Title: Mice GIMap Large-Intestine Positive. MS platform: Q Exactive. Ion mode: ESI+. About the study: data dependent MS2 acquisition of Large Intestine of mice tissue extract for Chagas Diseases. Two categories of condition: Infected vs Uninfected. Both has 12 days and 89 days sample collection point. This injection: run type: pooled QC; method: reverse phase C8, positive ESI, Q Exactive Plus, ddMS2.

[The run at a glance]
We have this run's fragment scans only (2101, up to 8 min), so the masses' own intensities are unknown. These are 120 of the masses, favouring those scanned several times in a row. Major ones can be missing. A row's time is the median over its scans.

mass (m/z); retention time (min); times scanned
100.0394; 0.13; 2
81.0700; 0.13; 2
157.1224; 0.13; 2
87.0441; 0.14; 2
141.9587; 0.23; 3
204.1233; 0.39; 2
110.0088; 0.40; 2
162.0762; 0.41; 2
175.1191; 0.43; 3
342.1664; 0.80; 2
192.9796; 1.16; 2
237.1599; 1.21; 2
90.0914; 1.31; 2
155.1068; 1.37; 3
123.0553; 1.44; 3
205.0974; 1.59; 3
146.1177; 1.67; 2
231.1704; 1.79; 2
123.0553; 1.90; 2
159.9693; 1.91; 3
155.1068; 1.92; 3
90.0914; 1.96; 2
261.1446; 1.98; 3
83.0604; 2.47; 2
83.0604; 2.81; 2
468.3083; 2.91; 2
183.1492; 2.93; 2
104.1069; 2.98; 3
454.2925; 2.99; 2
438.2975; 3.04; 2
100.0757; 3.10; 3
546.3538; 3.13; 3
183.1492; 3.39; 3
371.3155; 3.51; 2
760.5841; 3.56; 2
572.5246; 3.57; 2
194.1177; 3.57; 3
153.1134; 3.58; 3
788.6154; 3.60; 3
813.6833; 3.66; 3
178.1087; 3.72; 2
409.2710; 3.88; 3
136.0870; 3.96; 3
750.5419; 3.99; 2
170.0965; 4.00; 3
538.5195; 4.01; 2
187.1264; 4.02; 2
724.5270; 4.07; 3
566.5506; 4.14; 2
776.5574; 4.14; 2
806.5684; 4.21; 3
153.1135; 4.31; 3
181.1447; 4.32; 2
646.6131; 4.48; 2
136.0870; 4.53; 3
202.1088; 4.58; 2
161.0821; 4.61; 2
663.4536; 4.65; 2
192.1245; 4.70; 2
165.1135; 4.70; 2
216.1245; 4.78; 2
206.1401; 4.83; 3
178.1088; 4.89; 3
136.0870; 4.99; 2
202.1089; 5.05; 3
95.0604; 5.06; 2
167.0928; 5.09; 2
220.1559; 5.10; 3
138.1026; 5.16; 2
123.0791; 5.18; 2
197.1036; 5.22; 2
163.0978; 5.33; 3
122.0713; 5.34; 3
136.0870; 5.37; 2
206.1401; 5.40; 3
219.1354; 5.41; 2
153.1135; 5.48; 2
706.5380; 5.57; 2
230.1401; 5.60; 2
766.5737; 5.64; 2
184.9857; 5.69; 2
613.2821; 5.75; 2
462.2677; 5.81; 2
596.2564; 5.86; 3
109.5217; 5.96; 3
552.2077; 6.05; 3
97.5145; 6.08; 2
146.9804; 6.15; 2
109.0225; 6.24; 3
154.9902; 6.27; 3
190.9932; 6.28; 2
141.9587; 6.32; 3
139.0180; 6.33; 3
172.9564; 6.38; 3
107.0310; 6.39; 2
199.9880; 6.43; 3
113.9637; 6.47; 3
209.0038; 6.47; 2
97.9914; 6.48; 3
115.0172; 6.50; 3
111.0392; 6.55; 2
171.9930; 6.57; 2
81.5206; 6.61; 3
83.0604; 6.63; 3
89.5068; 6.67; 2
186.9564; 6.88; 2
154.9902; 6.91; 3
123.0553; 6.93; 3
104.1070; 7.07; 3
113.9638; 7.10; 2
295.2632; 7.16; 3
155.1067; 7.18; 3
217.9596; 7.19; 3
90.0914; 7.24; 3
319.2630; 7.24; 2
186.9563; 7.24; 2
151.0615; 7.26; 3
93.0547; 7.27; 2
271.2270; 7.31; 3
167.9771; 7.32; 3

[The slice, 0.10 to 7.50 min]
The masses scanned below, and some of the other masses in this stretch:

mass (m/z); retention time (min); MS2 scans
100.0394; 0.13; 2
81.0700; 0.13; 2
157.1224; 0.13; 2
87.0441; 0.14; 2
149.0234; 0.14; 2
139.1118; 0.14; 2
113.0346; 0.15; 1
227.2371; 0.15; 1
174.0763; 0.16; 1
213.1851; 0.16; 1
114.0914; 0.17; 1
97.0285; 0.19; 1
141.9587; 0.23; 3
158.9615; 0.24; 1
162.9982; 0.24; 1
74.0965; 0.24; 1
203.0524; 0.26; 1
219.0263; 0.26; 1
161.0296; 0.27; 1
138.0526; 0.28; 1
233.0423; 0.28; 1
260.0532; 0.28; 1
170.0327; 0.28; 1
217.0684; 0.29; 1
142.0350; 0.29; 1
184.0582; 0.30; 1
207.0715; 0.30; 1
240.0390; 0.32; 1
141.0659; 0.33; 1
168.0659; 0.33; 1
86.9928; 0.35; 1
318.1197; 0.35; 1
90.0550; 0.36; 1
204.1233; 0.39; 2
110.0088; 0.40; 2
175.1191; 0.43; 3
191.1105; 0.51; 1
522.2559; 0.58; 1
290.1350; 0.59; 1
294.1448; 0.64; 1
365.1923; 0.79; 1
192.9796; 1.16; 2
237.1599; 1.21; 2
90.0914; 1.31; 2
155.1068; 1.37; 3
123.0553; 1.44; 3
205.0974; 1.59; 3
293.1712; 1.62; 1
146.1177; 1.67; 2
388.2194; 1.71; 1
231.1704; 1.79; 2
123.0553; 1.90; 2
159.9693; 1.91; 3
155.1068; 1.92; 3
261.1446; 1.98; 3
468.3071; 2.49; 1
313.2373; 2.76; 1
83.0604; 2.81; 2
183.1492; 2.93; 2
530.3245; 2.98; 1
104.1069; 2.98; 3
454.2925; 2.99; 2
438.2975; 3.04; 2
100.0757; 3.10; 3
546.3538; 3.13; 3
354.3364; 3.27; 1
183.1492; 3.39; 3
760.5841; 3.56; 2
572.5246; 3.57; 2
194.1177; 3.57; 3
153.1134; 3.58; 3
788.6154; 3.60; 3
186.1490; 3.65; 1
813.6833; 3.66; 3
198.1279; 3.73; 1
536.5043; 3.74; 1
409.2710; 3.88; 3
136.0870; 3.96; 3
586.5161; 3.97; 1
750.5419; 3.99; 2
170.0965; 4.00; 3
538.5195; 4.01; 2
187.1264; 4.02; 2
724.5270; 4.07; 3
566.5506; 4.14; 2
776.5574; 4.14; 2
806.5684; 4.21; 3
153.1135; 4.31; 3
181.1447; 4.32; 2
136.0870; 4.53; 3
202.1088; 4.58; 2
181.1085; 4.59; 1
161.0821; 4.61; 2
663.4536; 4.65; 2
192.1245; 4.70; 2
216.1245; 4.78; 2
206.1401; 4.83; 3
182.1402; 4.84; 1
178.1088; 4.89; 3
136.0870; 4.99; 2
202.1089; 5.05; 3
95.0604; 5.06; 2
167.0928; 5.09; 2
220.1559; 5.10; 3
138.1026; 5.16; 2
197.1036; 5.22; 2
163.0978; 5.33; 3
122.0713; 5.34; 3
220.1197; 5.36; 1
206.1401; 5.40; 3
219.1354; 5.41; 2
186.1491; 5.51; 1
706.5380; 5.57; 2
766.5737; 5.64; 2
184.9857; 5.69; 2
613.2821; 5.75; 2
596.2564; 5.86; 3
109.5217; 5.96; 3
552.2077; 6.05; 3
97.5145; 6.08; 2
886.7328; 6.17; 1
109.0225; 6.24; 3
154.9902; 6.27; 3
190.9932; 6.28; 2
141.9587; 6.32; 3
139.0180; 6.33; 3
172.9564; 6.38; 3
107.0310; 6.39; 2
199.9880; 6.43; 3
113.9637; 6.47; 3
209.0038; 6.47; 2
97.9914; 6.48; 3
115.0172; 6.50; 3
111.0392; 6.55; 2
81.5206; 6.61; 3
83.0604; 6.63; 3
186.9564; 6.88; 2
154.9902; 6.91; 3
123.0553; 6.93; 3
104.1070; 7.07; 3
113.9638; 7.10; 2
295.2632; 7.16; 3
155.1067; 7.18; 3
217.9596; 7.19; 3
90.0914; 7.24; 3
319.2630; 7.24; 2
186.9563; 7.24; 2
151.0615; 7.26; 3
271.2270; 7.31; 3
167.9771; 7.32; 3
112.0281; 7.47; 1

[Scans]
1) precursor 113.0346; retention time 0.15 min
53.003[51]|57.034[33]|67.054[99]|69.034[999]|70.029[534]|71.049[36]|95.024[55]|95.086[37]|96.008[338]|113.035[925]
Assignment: Ion formula C4H5N2O2+; adduct and structure open.

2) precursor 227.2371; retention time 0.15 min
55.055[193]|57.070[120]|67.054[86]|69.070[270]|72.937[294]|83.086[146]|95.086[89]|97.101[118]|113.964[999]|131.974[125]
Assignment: Likely formula C15H30O ([M+H]+, ion C15H31O+). Much of the strong signal is not assigned to this ion.

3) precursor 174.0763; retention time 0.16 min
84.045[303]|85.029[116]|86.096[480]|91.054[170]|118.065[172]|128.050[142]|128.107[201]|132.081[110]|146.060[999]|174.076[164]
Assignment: Ion formula C7H12NO4+; adduct and structure open.

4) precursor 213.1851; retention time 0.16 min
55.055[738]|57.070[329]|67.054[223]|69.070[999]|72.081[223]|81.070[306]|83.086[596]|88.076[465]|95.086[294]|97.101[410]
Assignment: Low-mass fragments fit 97.101 C7H13+, 95.086 C7H11+, 83.086 C6H11+, 81.070 C6H9+, 69.070 C5H9+, 67.054 C5H7+, 57.070 C4H9+, 55.055 C4H7+.

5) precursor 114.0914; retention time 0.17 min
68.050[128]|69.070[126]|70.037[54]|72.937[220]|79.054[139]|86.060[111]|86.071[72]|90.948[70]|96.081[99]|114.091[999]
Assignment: Tentatively Caprolactam, OC1=NCCCCC1 (C6H11NO, [M+H]+). Estimated probability 0.68.
Annotated peaks: 68.050 C4H6N+ loss of C2H6O; 69.070 C5H9+ loss of CH3NO; 79.054 C6H7+ loss of H2O + NH3; 86.060 C4H8NO+ loss of C2H4; 96.081 C6H10N+ loss of H2O; 114.091 C6H12NO+ precursor
Possible structures (probability): Caprolactam, OC1=NCCCCC1 as [M+H]+ 68%; Aminocaproic acid, NCCCCCC(=O)O as [M+H-H2O]+ 4%; other 28%

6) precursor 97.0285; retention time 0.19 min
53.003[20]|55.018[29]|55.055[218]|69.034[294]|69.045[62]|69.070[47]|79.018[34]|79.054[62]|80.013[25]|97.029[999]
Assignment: Likely formula C5H4O2 ([M+H]+, ion C5H5O2+).

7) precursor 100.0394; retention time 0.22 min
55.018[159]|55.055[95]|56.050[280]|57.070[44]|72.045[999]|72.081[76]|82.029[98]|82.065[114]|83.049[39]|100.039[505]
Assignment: Tentatively Succinimide, O=C1CCC(=O)N1 (C4H5NO2, [M+H]+). Estimated probability 0.56.
Annotated peaks: 55.018 C3H3O+ loss of CH3NO; 56.050 C3H6N+ loss of CO2; 72.045 C3H6NO+ loss of CO; 82.029 C4H4NO+ loss of H2O; 100.039 C4H6NO2+ precursor
Possible structures for C4H5NO2 [M+H]+ (probability): Succinimide, O=C1CCC(=O)N1 56%; 5-iminooxolan-2-one, N=C1CCC(=O)O1 12%; other 32%

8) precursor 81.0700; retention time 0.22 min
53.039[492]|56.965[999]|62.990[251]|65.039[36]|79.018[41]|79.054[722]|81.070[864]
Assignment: Ion formula C6H9+; adduct and structure open.

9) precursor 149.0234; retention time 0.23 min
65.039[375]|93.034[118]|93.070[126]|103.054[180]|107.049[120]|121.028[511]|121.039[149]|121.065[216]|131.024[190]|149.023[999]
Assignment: Ion formula C8H5O3+; adduct and structure open.

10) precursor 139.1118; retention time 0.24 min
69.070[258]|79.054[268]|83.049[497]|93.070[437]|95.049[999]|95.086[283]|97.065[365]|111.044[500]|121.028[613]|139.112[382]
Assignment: Mass differences fit C3H6 to 97.065, C2H6O to 93.070, C4H8 to 83.049. Low-mass fragments fit 97.065 C6H9O+, 95.086 C7H11+, 95.049 C6H7O+, 93.070 C7H9+, 83.049 C5H7O+, 79.054 C6H7+, 69.070 C5H9+.

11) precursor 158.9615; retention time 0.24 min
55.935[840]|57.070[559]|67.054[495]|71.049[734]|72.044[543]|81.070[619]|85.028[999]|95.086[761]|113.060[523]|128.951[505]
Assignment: Likely salt cluster ion. A better scan would help confirm this. Estimated probability 0.95.

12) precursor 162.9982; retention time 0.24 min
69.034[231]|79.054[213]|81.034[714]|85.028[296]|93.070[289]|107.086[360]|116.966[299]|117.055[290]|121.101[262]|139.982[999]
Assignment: Likely inorganic or metal-containing ion. A better scan would help confirm this. Estimated probability 0.78.

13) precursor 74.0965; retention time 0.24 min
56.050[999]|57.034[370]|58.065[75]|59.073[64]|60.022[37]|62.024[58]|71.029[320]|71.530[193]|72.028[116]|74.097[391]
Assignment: Best ion formula, uncertain: C4H12N+. Much of the strong signal is not assigned to this ion.

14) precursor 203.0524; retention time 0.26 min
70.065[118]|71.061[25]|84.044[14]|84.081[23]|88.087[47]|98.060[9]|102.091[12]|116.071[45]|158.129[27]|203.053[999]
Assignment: Low-mass fragments fit 98.060 C5H8NO+, 84.044 C4H6NO+, 71.061 C3H7N2+.

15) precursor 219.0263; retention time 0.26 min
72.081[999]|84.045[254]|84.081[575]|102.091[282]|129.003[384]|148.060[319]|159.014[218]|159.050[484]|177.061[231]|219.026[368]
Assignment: Low-mass fragments fit 84.045 C4H6NO+.

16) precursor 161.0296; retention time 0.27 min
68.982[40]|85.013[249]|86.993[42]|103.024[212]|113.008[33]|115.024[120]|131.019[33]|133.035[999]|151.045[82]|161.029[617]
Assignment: Reads as magnesium adduct ion (MgC4H9O5+). Estimated probability 0.59.

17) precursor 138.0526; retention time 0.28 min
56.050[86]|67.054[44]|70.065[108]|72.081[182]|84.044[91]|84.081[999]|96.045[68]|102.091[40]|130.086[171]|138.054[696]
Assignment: Low-mass fragments fit 96.045 C5H6NO+, 84.044 C4H6NO+, 70.065 C4H8N+, 56.050 C3H6N+.

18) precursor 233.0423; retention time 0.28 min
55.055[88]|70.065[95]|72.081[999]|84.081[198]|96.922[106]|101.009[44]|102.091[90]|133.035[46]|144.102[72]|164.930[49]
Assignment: Low-mass fragments fit 84.081 C5H10N+, 72.081 C4H10N+, 70.065 C4H8N+, 55.055 C4H7+.

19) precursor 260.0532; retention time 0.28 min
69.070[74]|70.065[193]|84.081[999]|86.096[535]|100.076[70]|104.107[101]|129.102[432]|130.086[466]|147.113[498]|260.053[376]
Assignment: Best ion formula, uncertain: C6H15NO8P+. This spectrum alone may not be enough to confirm it. Estimated probability 0.74.
Annotated peaks: 69.070 C5H9+ loss of CH6NO8P; 70.065 C4H8N+ loss of C2H7O8P; 84.081 C5H10N+ loss of CH5O8P; 86.096 C5H12N+ loss of CH3O8P; 100.076 C5H10NO+ loss of CH5O7P; 104.107 C5H14NO+ loss of CHO7P; 130.086 C6H12NO2+ loss of H3O6P; 260.053 C6H15NO8P+ precursor
Possible structures for C6H14NO8P [M+H]+ (probability): glycero-3-phosphoserine, NC(COP(=O)(O)OCC(O)CO)C(=O)O 46%; other 54%

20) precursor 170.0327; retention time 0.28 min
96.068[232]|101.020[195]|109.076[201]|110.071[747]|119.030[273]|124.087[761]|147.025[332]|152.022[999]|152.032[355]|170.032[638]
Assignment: Ion formula C4H9KN3O2+; adduct and structure open. Another ion of the same compound would help confirm this.

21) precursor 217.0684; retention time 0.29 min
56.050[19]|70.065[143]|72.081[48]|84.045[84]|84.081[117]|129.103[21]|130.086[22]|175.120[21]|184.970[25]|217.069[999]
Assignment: Low-mass fragments fit 84.045 C4H6NO+, 70.065 C4H8N+, 56.050 C3H6N+.

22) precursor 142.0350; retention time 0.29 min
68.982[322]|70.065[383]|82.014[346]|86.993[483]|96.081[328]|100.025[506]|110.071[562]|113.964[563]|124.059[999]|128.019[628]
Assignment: Mass differences fit C2H2O to 100.025, C2H4O2 to 82.014.

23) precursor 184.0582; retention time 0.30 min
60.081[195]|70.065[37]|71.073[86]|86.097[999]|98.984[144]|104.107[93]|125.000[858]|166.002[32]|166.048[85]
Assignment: Best ion formula, uncertain: C6H11NNaO4+. Much of the strong signal is not assigned to this ion.

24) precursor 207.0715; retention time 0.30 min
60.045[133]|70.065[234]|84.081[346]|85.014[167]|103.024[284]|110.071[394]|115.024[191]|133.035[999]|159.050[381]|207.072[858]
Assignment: Not annotated.

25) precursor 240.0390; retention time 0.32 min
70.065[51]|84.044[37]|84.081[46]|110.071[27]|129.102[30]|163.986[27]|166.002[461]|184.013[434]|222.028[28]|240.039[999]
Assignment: Low-mass fragments fit 84.044 C4H6NO+.

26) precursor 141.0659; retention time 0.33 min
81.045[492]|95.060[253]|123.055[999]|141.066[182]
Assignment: Tentatively imidazole propionate, O=C(O)CCc1c[nH]cn1 (C6H8N2O2, [M+H]+). Estimated probability 0.53. Likely class: Azoles.
Annotated peaks: 81.045 C4H5N2+ loss of C2H4O2; 95.060 C5H7N2+ loss of CH2O2; 123.055 C6H7N2O+ loss of H2O; 141.066 C6H9N2O2+ precursor
Possible structures for C6H8N2O2 [M+H]+ (probability): imidazole propionate, O=C(O)CCc1c[nH]cn1 53%; 2-(1,2-dihydropyrazin-2-yl)acetic acid, O=C(O)CC1C=NC=CN1 5%; other 42%

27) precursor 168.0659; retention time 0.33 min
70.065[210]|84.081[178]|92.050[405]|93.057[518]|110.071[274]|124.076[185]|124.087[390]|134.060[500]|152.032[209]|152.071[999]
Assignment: Best ion formula, uncertain: C8H10NO3+.

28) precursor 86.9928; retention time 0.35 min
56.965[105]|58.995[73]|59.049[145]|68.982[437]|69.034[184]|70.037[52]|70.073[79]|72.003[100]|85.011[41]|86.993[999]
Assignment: Mass differences fit H2O to 68.982.

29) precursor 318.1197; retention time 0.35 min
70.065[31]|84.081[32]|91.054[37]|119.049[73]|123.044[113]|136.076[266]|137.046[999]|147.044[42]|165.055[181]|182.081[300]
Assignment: Formula candidates: C14H16N5O4+ 0.88. Top candidate: [M+H]+ of C14H15N5O4. Assuming C14H16N5O4+: fragments: 182.081 C9H12NO3+, 165.055 C9H9O3+, 147.044 C9H7O2+, 137.046 C5H5N4O+, 136.076 C8H10NO+, 123.044 C7H7O2+, 119.049 C8H7O+.

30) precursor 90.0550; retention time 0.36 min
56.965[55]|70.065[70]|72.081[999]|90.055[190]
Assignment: Ion formula C3H8NO2+; adduct and structure open. Much of the strong signal is not assigned to this ion.

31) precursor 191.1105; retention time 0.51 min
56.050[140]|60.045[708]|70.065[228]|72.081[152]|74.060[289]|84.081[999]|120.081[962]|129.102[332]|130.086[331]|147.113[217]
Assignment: Low-mass fragments fit 129.102 C6H13N2O+.

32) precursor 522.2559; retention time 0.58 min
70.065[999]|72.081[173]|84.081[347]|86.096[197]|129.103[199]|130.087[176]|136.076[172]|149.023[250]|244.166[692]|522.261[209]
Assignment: Likely formula C12H16N2O4 ([2M+NH4]+, ion C24H36N5O8+). Another ion of the same compound would help confirm this. Estimated probability 0.88.
Annotated peaks: 70.065 C4H8N+; 72.081 C4H10N+; 84.081 C5H10N+; 86.096 C5H12N+; 129.103 C6H13N2O+; 130.087 C6H12NO2+; 136.076 C8H10NO+; 149.023 C8H5O3+; 244.166 C11H22N3O3+; 522.261 C24H36N5O8+ precursor

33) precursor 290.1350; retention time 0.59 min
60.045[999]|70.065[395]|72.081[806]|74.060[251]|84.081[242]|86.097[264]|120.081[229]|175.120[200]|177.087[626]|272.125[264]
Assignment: Likely formula C11H19N3O6 ([M+H]+, ion C11H20N3O6+). Estimated probability 0.96.
Annotated peaks: 60.045 C2H6NO+; 70.065 C4H8N+; 72.081 C4H10N+; 74.060 C3H8NO+; 84.081 C5H10N+; 86.097 C5H12N+; 120.081 C8H10N+ loss of C3H10N2O6; 177.087 C6H13N2O4+ loss of C5H7NO2; 272.125 C11H18N3O5+ loss of H2O
Possible structures for C11H19N3O6 [M+H]+ (probability): CC(=O)NC(C)C(=O)NC(CO)C(=O)NC(C)C(=O)O (in silico) 22%; other 78%

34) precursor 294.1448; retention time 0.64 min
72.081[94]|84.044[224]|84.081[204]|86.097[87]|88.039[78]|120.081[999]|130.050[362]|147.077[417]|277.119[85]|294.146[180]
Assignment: Tentative: Phe-Gln (C14H19N3O4, [M+H]+), C(=O)(O)C(CCC(N)=O)NC(=O)C(N)Cc1ccccc1, or a close isomer.
Annotated peaks: 84.044 C4H6NO+; 84.081 C5H10N+; 86.097 C5H12N+; 120.081 C8H10N+ loss of C6H10N2O4; 130.050 C5H8NO3+ loss of C9H12N2O; 147.077 C5H11N2O3+ loss of C9H9NO; 277.119 C14H17N2O4+ loss of NH3; 294.146 C14H20N3O4+ precursor

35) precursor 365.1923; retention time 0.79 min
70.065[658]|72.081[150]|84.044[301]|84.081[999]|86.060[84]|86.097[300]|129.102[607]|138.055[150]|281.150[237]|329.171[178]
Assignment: Likely formula C15H28N2O8 ([M+H]+, ion C15H29N2O8+). A better scan would help confirm this. Estimated probability 0.88.
Annotated peaks: 70.065 C4H8N+; 72.081 C4H10N+; 84.044 C4H6NO+; 84.081 C5H10N+; 86.060 C4H8NO+; 86.097 C5H12N+; 129.102 C6H13N2O+; 138.055 C7H8NO2+; 281.150 C14H21N2O4+; 329.171 C15H25N2O6+ loss of 2 H2O

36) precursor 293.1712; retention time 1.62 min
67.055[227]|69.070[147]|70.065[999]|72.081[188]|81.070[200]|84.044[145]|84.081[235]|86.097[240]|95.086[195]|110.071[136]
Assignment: Low-mass fragments fit 110.071 C5H8N3+, 95.086 C7H11+, 86.097 C5H12N+, 84.081 C5H10N+, 84.044 C4H6NO+, 81.070 C6H9+, 72.081 C4H10N+, 70.065 C4H8N+, 69.070 C5H9+, 67.055 C5H7+. Formula candidates: C12H25N2O6+ 0.36.

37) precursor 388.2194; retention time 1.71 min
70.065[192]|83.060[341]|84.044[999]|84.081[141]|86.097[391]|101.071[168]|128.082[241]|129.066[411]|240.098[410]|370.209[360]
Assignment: Likely formula C16H29N5O6 ([M+H]+, ion C16H30N5O6+). Estimated probability 1.00.
Annotated peaks: 70.065 C4H8N+; 83.060 C4H7N2+; 84.044 C4H6NO+; 84.081 C5H10N+; 86.097 C5H12N+; 101.071 C4H9N2O+; 128.082 C5H10N3O+; 129.066 C5H9N2O2+; 240.098 C10H14N3O4+ loss of C6H16N2O2; 370.209 C16H28N5O5+ loss of H2O
Possible structures for C16H29N5O6 [M+H]+ (probability): Gln-Gln-Leu, CC(C)CC(NC(=O)C(CCC(N)=O)NC(=O)C(N)CCC(N)=O)C(=O)O 43%; Gln-Gln-Ile, CCC(C)C(NC(=O)C(CCC(N)=O)NC(=O)C(N)CCC(N)=O)C(=O)O 10%; other 47%

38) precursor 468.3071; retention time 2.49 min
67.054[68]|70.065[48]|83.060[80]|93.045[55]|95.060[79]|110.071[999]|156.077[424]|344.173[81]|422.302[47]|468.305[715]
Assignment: Best ion formula, uncertain: C24H42N3O6+. Estimated probability 0.76.
Annotated peaks: 67.054 C5H7+; 70.065 C4H8N+; 83.060 C4H7N2+; 93.045 C5H5N2+; 95.060 C5H7N2+; 110.071 C5H8N3+; 156.077 C6H10N3O2+; 422.302 C23H40N3O4+ loss of CH2O2; 468.305 C24H42N3O6+ precursor

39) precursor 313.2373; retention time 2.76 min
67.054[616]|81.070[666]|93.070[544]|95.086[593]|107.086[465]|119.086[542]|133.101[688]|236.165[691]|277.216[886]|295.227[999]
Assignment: Ion formula C18H33O4+; adduct and structure open. Estimated probability 1.00.
Annotated peaks: 67.054 C5H7+; 81.070 C6H9+; 93.070 C7H9+; 95.086 C7H11+; 107.086 C8H11+; 119.086 C9H11+; 133.101 C10H13+; 277.216 C18H29O2+ loss of 2 H2O; 295.227 C18H31O3+ loss of H2O

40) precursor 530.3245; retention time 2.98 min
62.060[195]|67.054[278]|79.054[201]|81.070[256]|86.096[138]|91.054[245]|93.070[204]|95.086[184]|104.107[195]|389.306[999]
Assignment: Ion formula C27H49NO7P+; adduct and structure open. Estimated probability 1.00. Likely class: Glycerophospholipids.
Annotated peaks: 62.060 C2H8NO+; 67.054 C5H7+; 79.054 C6H7+; 81.070 C6H9+; 86.096 C5H12N+; 91.054 C7H7+; 93.070 C7H9+; 95.086 C7H11+; 104.107 C5H14NO+; 389.306 C25H41O3+ loss of C2H8NO4P

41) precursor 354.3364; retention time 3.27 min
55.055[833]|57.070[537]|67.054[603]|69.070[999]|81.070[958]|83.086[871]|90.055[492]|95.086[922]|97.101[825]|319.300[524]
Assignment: Ion formula C22H44NO2+; adduct and structure open. Estimated probability 1.00.
Annotated peaks: 55.055 C4H7+; 57.070 C4H9+; 67.054 C5H7+; 69.070 C5H9+; 81.070 C6H9+; 83.086 C6H11+; 90.055 C3H8NO2+; 95.086 C7H11+; 97.101 C7H13+; 319.300 C22H39O+ loss of H2O + NH3

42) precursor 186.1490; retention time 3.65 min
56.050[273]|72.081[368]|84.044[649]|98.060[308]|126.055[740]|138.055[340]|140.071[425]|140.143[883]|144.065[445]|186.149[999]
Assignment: Likely formula C10H19NO2 ([M+H]+, ion C10H20NO2+). Estimated probability 0.78.
Annotated peaks: 56.050 C3H6N+ loss of C7H14O2; 72.081 C4H10N+ loss of C6H10O2; 84.044 C4H6NO+ loss of C6H14O; 98.060 C5H8NO+ loss of C5H12O; 140.143 C9H18N+ loss of CH2O2; 186.149 C10H20NO2+ precursor

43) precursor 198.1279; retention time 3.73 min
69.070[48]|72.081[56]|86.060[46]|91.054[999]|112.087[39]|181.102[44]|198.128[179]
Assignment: Ion formula C14H16N+; adduct and structure open. Estimated probability 1.00.
Annotated peaks: 69.070 C5H9+ loss of C9H7N; 72.081 C4H10N+ loss of C10H6; 91.054 C7H7+ loss of C7H9N; 181.102 C14H13+ loss of NH3; 198.128 C14H16N+ precursor

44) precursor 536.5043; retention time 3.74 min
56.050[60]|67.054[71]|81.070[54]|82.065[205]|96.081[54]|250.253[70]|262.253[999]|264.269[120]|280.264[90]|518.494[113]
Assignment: Ion formula C34H66NO3+; adduct and structure open. Estimated probability 1.00. Likely class: Sphingolipids.
Annotated peaks: 56.050 C3H6N+; 67.054 C5H7+; 81.070 C6H9+; 82.065 C5H8N+; 96.081 C6H10N+; 250.253 C17H32N+; 262.253 C18H32N+; 264.269 C18H34N+; 280.264 C18H34NO+; 518.494 C34H64NO2+ loss of H2O

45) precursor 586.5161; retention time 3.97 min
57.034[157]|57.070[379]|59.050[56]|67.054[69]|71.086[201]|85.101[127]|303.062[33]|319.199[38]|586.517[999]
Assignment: Lipid Cer 36:2;O2 (C36H69NO3, [M+Na]+); chains and positions are not fixed. Another ion of the same compound would help confirm this. Estimated probability 0.91.
Annotated peaks: 57.034 C3H5O+; 57.070 C4H9+; 59.050 C3H7O+; 67.054 C5H7+; 71.086 C5H11+; 85.101 C6H13+; 586.517 C36H69NNaO3+ precursor

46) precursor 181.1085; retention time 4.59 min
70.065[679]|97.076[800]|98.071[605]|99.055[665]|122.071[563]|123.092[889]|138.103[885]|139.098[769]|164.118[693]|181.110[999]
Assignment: Best ion formula, uncertain: C8H13N4O+. Estimated probability 0.90.
Annotated peaks: 70.065 C4H8N+ loss of C4H5N3O; 97.076 C5H9N2+ loss of C3H4N2O; 98.071 C4H8N3+ loss of C4H5NO; 99.055 C4H7N2O+ loss of C4H6N2; 122.071 C6H8N3+ loss of C2H5NO; 123.092 C7H11N2+ loss of CH2N2O; 138.103 C7H12N3+ loss of HNCO; 139.098 C6H11N4+ loss of C2H2O; 181.110 C8H13N4O+ precursor

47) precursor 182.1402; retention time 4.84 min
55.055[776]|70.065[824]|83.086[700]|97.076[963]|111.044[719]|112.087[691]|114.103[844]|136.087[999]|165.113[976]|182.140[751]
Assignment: Best ion formula, uncertain: C8H16N5+. Estimated probability 0.69.
Annotated peaks: 55.055 C4H7+ loss of C4H9N5; 70.065 C4H8N+ loss of C4H8N4; 97.076 C5H9N2+ loss of C3H7N3; 112.087 C5H10N3+ loss of C3H6N2; 114.103 C5H12N3+ loss of C3H4N2; 136.087 C7H10N3+ loss of CH6N2; 165.113 C8H13N4+ loss of NH3; 182.140 C8H16N5+ precursor

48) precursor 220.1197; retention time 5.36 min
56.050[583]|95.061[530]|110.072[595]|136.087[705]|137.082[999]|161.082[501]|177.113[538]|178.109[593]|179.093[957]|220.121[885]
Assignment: Best ion formula, uncertain: C10H14N5O+. Estimated probability 0.64.
Annotated peaks: 56.050 C3H6N+ loss of C7H8N4O; 95.061 C5H7N2+ loss of C5H7N3O; 110.072 C5H8N3+ loss of C5H6N2O; 136.087 C7H10N3+ loss of C3H4N2O; 137.082 C6H9N4+ loss of C4H5NO; 161.082 C8H9N4+ loss of C2H5NO; 178.109 C8H12N5+ loss of C2H2O; 179.093 C8H11N4O+ loss of C2H3N; 220.121 C10H14N5O+ precursor

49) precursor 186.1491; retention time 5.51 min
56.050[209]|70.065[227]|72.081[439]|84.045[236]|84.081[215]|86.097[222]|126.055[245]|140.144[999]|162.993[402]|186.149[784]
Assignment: Ion formula C10H20NO2+; adduct and structure open. Estimated probability 1.00.
Annotated peaks: 56.050 C3H6N+ loss of C7H14O2; 70.065 C4H8N+ loss of C6H12O2; 72.081 C4H10N+ loss of C6H10O2; 84.045 C4H6NO+ loss of C6H14O; 84.081 C5H10N+ loss of C5H10O2; 86.097 C5H12N+ loss of C5H8O2; 140.144 C9H18N+ loss of CH2O2; 186.149 C10H20NO2+ precursor

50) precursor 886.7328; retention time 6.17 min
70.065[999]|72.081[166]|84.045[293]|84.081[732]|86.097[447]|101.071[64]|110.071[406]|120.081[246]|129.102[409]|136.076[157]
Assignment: Low-mass fragments fit 136.076 C8H10NO+, 129.102 C6H13N2O+, 120.081 C8H10N+, 110.071 C5H8N3+, 101.071 C4H9N2O+, 86.097 C5H12N+, 84.081 C5H10N+, 84.045 C4H6NO+, 72.081 C4H10N+, 70.065 C4H8N+.

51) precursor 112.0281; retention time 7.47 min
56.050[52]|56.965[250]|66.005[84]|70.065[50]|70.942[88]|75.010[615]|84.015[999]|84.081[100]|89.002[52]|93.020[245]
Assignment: No annotation.

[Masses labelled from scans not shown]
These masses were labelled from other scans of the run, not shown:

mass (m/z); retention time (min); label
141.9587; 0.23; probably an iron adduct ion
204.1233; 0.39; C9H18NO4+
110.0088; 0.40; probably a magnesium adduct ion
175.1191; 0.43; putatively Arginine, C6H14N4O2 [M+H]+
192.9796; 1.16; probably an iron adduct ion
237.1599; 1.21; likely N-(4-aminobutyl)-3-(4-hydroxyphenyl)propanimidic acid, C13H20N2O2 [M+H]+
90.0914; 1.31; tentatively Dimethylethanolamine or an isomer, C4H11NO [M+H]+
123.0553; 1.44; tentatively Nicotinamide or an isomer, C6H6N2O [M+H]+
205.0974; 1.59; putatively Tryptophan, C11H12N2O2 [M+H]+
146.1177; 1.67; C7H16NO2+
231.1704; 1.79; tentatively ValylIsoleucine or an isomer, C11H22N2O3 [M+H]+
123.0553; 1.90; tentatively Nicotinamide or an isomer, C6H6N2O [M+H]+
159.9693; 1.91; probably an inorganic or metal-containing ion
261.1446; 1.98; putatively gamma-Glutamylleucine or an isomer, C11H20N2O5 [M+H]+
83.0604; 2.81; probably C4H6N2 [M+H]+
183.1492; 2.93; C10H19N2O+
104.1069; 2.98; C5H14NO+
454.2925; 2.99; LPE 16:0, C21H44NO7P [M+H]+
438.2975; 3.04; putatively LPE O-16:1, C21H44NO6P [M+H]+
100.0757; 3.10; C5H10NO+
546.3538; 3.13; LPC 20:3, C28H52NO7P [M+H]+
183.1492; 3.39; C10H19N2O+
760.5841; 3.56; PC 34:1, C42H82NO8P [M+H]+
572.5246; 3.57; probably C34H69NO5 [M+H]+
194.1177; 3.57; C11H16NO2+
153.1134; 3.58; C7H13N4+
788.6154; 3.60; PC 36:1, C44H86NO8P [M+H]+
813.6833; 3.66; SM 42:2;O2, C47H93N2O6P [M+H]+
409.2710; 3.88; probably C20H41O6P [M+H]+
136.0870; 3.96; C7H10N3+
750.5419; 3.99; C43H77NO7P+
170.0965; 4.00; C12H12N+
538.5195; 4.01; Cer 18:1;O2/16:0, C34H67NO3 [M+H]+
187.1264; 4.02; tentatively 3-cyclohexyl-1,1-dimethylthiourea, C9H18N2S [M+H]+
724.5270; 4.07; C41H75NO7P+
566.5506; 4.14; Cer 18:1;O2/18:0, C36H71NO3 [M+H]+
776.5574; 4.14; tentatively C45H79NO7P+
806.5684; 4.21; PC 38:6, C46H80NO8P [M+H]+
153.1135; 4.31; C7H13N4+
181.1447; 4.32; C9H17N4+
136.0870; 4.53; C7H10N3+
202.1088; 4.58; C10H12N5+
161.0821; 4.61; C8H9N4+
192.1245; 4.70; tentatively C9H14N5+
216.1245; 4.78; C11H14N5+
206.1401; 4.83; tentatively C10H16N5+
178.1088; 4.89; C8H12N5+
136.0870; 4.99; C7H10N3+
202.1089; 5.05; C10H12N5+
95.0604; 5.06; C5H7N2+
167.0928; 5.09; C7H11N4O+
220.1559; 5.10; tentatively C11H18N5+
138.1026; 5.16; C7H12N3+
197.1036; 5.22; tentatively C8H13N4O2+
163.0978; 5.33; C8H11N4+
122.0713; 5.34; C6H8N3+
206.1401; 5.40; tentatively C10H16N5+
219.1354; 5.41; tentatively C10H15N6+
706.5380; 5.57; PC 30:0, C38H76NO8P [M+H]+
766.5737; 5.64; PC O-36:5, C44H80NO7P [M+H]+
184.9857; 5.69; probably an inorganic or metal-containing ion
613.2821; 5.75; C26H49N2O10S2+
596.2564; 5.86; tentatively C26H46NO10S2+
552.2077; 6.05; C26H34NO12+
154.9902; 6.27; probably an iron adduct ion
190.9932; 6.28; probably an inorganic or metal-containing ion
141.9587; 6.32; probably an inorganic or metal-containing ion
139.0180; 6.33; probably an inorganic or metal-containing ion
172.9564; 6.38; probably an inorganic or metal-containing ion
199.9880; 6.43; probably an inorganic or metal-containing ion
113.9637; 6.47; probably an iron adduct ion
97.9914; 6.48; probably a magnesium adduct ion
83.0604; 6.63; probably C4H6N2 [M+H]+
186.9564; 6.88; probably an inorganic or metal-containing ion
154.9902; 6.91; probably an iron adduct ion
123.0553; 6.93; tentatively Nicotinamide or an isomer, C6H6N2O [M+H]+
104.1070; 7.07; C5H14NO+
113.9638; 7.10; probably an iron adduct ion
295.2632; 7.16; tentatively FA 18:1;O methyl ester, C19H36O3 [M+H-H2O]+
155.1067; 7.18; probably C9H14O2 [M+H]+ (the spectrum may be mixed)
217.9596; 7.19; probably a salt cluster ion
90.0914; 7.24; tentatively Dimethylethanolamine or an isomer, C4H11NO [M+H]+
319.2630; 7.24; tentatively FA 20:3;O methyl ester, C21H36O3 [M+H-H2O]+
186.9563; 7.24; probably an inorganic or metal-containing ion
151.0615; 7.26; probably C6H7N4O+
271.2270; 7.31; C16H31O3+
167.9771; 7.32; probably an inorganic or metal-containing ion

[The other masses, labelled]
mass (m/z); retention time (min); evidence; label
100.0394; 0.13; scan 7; tentatively Succinimide, C4H5NO2 [M+H]+
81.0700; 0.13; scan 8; probably C6H9+
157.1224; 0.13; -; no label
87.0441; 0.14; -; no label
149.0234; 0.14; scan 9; probably C8H5O3+
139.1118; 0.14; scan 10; no label
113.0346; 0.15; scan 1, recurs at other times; probably C4H5N2O2+ (perhaps background, or a peak's tail)
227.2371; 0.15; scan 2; probably C15H30O [M+H]+ (the spectrum may be mixed)
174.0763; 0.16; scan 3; probably C7H12NO4+
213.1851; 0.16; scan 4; no label
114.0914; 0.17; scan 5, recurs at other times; tentatively Caprolactam, C6H11NO [M+H]+, usually a lab contaminant (perhaps background, or a peak's tail)
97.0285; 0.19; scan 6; probably C5H4O2 [M+H]+
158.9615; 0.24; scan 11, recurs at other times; probably a salt cluster ion (perhaps background, or a peak's tail)
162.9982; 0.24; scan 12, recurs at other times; probably an inorganic or metal-containing ion (perhaps background, or a peak's tail)
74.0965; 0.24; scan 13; tentatively C4H12N+ (the spectrum may be mixed)
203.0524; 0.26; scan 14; no label
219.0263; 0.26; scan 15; no label
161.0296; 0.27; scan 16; probably a magnesium adduct ion
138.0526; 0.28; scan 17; no label
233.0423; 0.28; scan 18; no label
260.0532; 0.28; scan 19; tentatively C6H15NO8P+
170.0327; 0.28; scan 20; probably C4H9KN3O2+
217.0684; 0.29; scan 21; no label
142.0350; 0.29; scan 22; no label
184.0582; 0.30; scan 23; tentatively C6H11NNaO4+ (the spectrum may be mixed)
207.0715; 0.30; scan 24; no label
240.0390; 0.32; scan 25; no label
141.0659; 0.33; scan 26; tentatively imidazole propionate, C6H8N2O2 [M+H]+
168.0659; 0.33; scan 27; tentatively C8H10NO3+
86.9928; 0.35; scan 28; no label
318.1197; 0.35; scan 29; no label
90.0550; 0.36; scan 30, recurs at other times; probably C3H8NO2+ (the spectrum may be mixed) (perhaps background, or a peak's tail)
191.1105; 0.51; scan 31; no label
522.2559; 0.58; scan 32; probably C12H16N2O4 [2M+NH4]+
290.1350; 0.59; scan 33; probably C11H19N3O6 [M+H]+
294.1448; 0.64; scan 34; tentatively Phe-Gln or an isomer, C14H19N3O4 [M+H]+
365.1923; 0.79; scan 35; probably C15H28N2O8 [M+H]+
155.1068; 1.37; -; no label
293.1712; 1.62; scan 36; no label
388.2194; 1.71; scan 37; probably C16H29N5O6 [M+H]+
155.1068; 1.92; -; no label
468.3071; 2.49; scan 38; tentatively C24H42N3O6+
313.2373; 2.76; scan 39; C18H33O4+
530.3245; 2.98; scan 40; C27H49NO7P+
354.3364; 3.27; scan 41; C22H44NO2+
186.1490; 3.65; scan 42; probably C10H19NO2 [M+H]+
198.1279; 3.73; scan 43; C14H16N+
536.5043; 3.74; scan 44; C34H66NO3+
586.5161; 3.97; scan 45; likely Cer 36:2;O2, C36H69NO3 [M+Na]+
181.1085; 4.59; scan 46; tentatively C8H13N4O+
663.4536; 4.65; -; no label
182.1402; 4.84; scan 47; tentatively C8H16N5+
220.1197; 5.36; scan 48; tentatively C10H14N5O+
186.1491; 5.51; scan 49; C10H20NO2+
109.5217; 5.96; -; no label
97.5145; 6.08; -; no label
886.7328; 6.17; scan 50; no label
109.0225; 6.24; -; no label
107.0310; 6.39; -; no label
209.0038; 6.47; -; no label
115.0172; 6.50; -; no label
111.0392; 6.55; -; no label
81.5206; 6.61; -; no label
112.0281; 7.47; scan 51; no label